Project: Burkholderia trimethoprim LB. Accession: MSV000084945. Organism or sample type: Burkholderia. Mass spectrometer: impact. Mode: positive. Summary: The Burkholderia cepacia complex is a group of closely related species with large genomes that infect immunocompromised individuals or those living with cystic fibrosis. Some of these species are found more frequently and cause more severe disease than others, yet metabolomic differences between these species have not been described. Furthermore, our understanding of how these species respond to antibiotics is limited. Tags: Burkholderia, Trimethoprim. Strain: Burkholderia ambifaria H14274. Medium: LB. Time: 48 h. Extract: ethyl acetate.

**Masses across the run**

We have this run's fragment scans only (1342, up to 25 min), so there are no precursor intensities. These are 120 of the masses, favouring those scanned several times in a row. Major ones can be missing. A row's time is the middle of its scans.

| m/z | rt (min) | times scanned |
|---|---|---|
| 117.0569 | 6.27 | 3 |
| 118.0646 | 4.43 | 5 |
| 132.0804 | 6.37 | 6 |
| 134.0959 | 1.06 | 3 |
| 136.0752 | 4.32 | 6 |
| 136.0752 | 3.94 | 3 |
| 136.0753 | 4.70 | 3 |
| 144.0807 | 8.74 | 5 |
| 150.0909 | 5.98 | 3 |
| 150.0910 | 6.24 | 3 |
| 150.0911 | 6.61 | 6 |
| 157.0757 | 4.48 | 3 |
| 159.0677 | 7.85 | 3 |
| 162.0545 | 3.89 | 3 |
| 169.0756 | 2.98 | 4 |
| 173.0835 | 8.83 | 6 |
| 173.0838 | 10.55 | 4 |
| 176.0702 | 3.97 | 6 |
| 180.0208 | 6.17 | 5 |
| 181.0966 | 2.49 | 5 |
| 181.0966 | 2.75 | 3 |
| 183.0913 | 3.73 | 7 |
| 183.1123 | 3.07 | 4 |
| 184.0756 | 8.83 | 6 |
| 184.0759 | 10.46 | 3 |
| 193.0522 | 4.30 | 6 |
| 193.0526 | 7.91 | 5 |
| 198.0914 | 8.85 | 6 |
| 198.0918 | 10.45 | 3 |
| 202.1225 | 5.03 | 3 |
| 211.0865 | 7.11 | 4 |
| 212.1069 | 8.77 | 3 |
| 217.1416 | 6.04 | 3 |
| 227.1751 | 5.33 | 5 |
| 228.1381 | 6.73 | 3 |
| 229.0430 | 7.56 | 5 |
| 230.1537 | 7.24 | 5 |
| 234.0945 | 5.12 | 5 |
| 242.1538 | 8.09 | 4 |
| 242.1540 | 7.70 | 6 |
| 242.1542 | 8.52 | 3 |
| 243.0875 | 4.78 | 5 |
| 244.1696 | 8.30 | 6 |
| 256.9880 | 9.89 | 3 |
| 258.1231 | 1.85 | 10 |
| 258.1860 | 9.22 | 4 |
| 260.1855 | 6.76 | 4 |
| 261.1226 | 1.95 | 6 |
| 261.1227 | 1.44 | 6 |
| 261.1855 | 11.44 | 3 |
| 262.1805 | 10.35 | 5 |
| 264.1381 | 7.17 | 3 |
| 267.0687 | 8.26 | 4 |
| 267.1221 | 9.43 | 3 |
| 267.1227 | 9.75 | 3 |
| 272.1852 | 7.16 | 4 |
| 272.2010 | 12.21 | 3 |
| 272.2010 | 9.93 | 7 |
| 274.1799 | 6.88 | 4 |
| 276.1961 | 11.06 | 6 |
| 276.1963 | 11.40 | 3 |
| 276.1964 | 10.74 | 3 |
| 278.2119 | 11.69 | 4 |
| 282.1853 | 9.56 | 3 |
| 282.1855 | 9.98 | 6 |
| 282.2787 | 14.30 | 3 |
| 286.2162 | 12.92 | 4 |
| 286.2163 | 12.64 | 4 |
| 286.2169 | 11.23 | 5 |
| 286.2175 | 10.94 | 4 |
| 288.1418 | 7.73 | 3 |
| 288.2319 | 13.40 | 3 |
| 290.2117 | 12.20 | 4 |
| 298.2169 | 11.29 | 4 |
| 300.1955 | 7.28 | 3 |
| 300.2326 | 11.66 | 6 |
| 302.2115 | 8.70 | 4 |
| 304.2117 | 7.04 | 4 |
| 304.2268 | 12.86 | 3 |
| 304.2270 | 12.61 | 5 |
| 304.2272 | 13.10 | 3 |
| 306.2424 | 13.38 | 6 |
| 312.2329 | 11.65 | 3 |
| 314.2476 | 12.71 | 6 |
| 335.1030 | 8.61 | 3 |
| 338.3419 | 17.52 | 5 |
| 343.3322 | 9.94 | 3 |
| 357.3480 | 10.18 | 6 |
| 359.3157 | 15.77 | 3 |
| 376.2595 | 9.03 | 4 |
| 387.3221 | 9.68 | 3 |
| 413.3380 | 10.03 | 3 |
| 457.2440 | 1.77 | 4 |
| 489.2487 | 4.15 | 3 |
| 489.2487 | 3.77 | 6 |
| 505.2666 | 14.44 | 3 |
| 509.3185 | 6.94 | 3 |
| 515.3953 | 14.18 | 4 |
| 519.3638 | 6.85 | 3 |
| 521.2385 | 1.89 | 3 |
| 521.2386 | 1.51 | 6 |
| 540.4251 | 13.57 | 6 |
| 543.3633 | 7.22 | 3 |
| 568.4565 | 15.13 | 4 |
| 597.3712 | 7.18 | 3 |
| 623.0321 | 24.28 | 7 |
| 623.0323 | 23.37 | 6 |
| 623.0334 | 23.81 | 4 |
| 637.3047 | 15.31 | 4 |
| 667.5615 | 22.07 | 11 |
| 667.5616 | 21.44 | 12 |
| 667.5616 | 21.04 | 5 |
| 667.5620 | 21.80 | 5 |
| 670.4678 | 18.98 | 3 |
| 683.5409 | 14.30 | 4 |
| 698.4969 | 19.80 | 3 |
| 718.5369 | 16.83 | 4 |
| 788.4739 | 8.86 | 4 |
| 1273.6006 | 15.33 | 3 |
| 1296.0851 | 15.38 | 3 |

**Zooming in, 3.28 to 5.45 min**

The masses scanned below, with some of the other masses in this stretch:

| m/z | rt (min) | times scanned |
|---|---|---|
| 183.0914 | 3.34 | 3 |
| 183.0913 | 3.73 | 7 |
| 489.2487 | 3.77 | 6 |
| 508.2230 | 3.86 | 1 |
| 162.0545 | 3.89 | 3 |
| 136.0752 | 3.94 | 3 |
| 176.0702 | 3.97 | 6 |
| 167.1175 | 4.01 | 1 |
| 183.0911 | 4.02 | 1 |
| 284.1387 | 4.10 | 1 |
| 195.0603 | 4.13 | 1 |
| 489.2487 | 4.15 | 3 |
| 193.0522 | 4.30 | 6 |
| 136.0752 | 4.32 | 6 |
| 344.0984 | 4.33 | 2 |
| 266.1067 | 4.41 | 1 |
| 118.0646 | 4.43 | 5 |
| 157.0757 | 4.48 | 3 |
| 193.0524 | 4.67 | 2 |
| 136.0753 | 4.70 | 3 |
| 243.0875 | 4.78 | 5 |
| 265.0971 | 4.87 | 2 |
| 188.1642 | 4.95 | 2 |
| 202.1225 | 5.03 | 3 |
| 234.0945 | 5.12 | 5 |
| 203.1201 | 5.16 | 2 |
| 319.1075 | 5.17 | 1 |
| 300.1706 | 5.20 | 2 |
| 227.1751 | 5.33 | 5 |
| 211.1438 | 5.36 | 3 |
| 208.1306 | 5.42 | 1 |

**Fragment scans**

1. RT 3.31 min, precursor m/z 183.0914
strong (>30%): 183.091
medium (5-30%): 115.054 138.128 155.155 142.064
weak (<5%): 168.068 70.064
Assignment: Likely Harman, Cc1nccc2c1[nH]c1ccccc12 (C12H10N2, [M+H]+).
Possible structures for C12H10N2 [M+H]+ (probability): Harman, Cc1nccc2c1[nH]c1ccccc12 (0.86); none of these (0.14)
Peaks: 115.054 C9H7+ (loss of C3H4N2); 142.064 C10H8N+ (loss of C2H3N); 168.068 C11H8N2+•; 183.091 C12H11N2+ (precursor)

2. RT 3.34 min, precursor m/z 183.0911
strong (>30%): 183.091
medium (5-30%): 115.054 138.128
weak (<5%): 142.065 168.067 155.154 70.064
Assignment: Likely Harman, Cc1nccc2c1[nH]c1ccccc12 (C12H10N2, [M+H]+).
Possible structures for C12H10N2 [M+H]+ (probability): Harman, Cc1nccc2c1[nH]c1ccccc12 (0.86); none of these (0.14)
Peaks: 115.054 C9H7+ (loss of C3H4N2); 142.065 C10H8N+ (loss of C2H3N); 168.067 C11H8N2+•; 183.091 C12H11N2+ (precursor)

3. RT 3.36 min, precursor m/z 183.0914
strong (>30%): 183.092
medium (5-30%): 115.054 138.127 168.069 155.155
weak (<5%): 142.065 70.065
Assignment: Likely Harman, Cc1nccc2c1[nH]c1ccccc12 (C12H10N2, [M+H]+).
Possible structures for C12H10N2 [M+H]+ (probability): Harman, Cc1nccc2c1[nH]c1ccccc12 (0.86); none of these (0.14)
Peaks: 115.054 C9H7+ (loss of C3H4N2); 142.065 C10H8N+ (loss of C2H3N); 183.092 C12H11N2+ (precursor)

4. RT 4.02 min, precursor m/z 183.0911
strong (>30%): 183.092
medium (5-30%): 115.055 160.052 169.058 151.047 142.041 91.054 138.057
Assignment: Likely Harman, Cc1nccc2c1[nH]c1ccccc12 (C12H10N2, [M+H]+).

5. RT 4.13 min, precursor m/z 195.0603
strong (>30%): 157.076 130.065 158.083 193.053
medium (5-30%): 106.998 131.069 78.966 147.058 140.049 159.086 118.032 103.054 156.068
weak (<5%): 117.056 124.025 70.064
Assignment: Small ions: 103.054 C8H7+. Formula: undetermined. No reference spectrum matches.

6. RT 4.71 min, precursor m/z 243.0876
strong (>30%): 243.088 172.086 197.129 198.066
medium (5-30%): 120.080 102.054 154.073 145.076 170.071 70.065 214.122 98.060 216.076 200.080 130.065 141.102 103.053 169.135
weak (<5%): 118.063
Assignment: Best structure, with high confidence: lumichrome, Cc1cc2nc3[nH]c(=O)[nH]c(=O)c3nc2cc1C (C12H10N4O2, [M+H]+).

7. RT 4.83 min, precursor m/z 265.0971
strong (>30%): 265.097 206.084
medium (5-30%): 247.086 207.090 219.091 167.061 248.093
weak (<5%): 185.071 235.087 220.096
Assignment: Likely Perlolyrine, OCc1ccc(-c2nccc3c2[nH]c2ccccc23)o1 (C16H12N2O2, [M+H]+).
Possible structures for C16H12N2O2 [M+H]+ (probability): Perlolyrine, OCc1ccc(-c2nccc3c2[nH]c2ccccc23)o1 (0.74); none of these (0.26)
Peaks: 167.061 C11H7N2+ from *c1nccc2c1[nH]c1ccccc12; 185.071 C11H9N2O+ (loss of C5H4O); 206.084 C14H10N2+•; 219.091 C15H11N2+ (loss of CH2O2); 235.087 C15H11N2O+ (loss of CH2O); 247.086 C16H11N2O+ (loss of H2O); 265.097 C16H13N2O2+ (precursor)

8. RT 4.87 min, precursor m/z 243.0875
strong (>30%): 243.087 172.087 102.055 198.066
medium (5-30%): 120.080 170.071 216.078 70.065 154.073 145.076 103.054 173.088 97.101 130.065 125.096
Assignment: Tentatively lumichrome, Cc1cc2nc3[nH]c(=O)[nH]c(=O)c3nc2cc1C (C12H10N4O2, [M+H]+).
Possible structures for C12H10N4O2 [M+H]+ (probability): lumichrome, Cc1cc2nc3[nH]c(=O)[nH]c(=O)c3nc2cc1C (0.58); 6,9-dimethyl-1H-benzo[g]pteridine-2,4-dione, Cc1ccc(C)c2nc3c(=O)[nH]c(=O)[nH]c3nc12 (0.07); 8,9-dimethyl-1H-pyrimido[5,4-c]cinnoline-2,4-dione, Cc1cc2nnc3c(=O)[nH]c(=O)[nH]c3c2cc1C (0.05); Cc1cc2nc3[nH]c(=O)c(=O)[nH]c3nc2cc1C (0.04); none of these (0.26)
Peaks: 103.054 C8H7+; 130.065 C9H8N+; 145.076 C9H9N2+ (loss of C3H2N2O2); 170.071 C10H8N3+ (loss of C2H3NO2); 172.087 C10H10N3+ (loss of C2HNO2); 198.066 C11H8N3O+ (loss of CH3NO); 216.078 C11H10N3O2+ (loss of HCN); 243.087 C12H11N4O2+ (precursor)

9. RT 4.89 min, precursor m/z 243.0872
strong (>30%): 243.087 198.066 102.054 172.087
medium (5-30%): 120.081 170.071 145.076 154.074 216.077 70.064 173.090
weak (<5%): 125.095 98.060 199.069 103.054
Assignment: Tentatively lumichrome, Cc1cc2nc3[nH]c(=O)[nH]c(=O)c3nc2cc1C (C12H10N4O2, [M+H]+).
Possible structures for C12H10N4O2 [M+H]+ (probability): lumichrome, Cc1cc2nc3[nH]c(=O)[nH]c(=O)c3nc2cc1C (0.58); 6,9-dimethyl-1H-benzo[g]pteridine-2,4-dione, Cc1ccc(C)c2nc3c(=O)[nH]c(=O)[nH]c3nc12 (0.07); 8,9-dimethyl-1H-pyrimido[5,4-c]cinnoline-2,4-dione, Cc1cc2nnc3c(=O)[nH]c(=O)[nH]c3c2cc1C (0.05); Cc1cc2nc3[nH]c(=O)c(=O)[nH]c3nc2cc1C (0.04); none of these (0.26)
Peaks: 103.054 C8H7+; 145.076 C9H9N2+ (loss of C3H2N2O2); 170.071 C10H8N3+ (loss of C2H3NO2); 172.087 C10H10N3+ (loss of C2HNO2); 198.066 C11H8N3O+ (loss of CH3NO); 216.077 C11H10N3O2+ (loss of HCN); 243.087 C12H11N4O2+ (precursor)

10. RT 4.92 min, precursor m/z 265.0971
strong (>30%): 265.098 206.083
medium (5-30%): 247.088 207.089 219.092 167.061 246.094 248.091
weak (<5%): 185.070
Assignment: Likely Perlolyrine, OCc1ccc(-c2nccc3c2[nH]c2ccccc23)o1 (C16H12N2O2, [M+H]+).
Possible structures for C16H12N2O2 [M+H]+ (probability): Perlolyrine, OCc1ccc(-c2nccc3c2[nH]c2ccccc23)o1 (0.73); none of these (0.27)
Peaks: 167.061 C11H7N2+ from *c1nccc2c1[nH]c1ccccc12; 185.070 C11H9N2O+ (loss of C5H4O); 206.083 C14H10N2+•; 219.092 C15H11N2+ (loss of CH2O2); 247.088 C16H11N2O+ (loss of H2O); 265.098 C16H13N2O2+ (precursor)

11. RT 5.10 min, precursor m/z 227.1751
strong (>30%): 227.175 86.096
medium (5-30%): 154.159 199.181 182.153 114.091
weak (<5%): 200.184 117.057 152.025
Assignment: Tentatively Cyclo(L-leucyl-leucyl), CC(C)CC1NC(=O)C(CC(C)C)NC1=O or a related isomer (C12H22N2O2, [M+H]+).
Peaks: 86.096 C5H12N+; 114.091 C6H12NO+; 154.159 C10H20N+ (loss of C2H3NO2); 182.153 C11H20NO+ (loss of CH3NO); 199.181 C11H23N2O+ (loss of CO); 227.175 C12H23N2O2+ (precursor)

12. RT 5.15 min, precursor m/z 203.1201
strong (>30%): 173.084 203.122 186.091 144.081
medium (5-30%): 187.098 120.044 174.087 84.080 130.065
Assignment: Small ions: 84.080 C5H10N+. Formula: undetermined. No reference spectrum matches.

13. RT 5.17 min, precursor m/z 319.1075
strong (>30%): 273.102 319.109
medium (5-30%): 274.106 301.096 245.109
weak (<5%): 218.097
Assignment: Likely formula C19H14N2O3 ([M+H]+, ion C19H15N2O3+).
Peaks: 273.102 C18H13N2O+ (loss of CH2O2); 301.096 C19H13N2O2+ (loss of H2O); 319.109 C19H15N2O3+ (precursor)

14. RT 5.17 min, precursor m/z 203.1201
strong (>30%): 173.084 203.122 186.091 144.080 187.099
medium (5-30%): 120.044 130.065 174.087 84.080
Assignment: Small ions: 130.065 C9H8N+, 84.080 C5H10N+. Formula: undetermined. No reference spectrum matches.

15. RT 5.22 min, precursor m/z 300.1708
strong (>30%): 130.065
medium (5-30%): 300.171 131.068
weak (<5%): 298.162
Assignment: Likely formula C17H21N3O2 ([M+H]+, ion C17H22N3O2+).
Peaks: 130.065 C9H8N+; 300.171 C17H22N3O2+ (precursor)

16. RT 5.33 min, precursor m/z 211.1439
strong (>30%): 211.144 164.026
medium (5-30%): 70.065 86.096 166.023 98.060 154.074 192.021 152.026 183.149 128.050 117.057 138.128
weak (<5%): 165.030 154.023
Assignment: Composition C11H19N2O2+; not identified further.

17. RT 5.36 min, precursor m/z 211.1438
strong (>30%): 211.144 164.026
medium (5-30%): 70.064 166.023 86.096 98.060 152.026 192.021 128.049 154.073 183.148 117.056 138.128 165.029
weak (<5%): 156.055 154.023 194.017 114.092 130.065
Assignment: Composition C11H19N2O2+; not identified further.

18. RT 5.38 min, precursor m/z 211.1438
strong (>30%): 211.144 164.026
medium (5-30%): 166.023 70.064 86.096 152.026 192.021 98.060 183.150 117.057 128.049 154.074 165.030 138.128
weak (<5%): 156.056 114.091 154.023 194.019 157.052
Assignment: Composition C11H19N2O2+; not identified further.

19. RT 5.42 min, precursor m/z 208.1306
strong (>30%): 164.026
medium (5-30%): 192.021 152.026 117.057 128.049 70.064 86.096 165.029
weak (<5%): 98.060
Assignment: Small ions: 86.096 C5H12N+, 70.064 C4H8N+. Formula: undetermined. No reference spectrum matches.

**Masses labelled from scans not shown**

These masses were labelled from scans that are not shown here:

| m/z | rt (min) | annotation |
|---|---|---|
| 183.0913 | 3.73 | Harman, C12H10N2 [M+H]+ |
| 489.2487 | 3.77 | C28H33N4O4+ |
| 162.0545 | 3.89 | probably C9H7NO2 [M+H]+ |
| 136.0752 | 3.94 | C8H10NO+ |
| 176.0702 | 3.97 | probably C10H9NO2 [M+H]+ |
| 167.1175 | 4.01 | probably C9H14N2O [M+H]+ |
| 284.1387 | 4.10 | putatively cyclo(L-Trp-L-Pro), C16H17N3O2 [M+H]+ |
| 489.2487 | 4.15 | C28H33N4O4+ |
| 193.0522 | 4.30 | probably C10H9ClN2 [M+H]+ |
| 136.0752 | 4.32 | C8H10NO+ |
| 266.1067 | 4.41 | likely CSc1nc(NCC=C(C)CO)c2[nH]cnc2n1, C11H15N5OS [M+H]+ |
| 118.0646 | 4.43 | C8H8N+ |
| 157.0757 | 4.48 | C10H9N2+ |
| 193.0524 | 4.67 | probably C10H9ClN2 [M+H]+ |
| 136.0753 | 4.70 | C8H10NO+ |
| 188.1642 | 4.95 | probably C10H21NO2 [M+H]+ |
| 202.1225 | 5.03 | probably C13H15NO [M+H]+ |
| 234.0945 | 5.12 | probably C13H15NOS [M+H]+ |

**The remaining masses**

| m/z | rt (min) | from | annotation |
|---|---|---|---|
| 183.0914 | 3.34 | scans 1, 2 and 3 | likely Harman, C12H10N2 [M+H]+ |
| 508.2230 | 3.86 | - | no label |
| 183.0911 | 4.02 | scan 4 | likely Harman, C12H10N2 [M+H]+ |
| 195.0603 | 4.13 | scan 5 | no label |
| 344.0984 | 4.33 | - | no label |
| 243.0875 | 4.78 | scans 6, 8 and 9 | likely lumichrome, C12H10N4O2 [M+H]+ |
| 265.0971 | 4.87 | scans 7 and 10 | likely Perlolyrine, C16H12N2O2 [M+H]+ |
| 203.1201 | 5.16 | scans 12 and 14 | no label |
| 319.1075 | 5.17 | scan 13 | probably C19H14N2O3 [M+H]+ |
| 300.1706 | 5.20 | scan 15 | probably C17H21N3O2 [M+H]+ |
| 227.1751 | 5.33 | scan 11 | tentatively Cyclo(L-leucyl-leucyl) or an isomer, C12H22N2O2 [M+H]+ |
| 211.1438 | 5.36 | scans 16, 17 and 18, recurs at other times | probably C11H19N2O2+ (perhaps background, or a peak's tail) |
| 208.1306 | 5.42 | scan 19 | no label |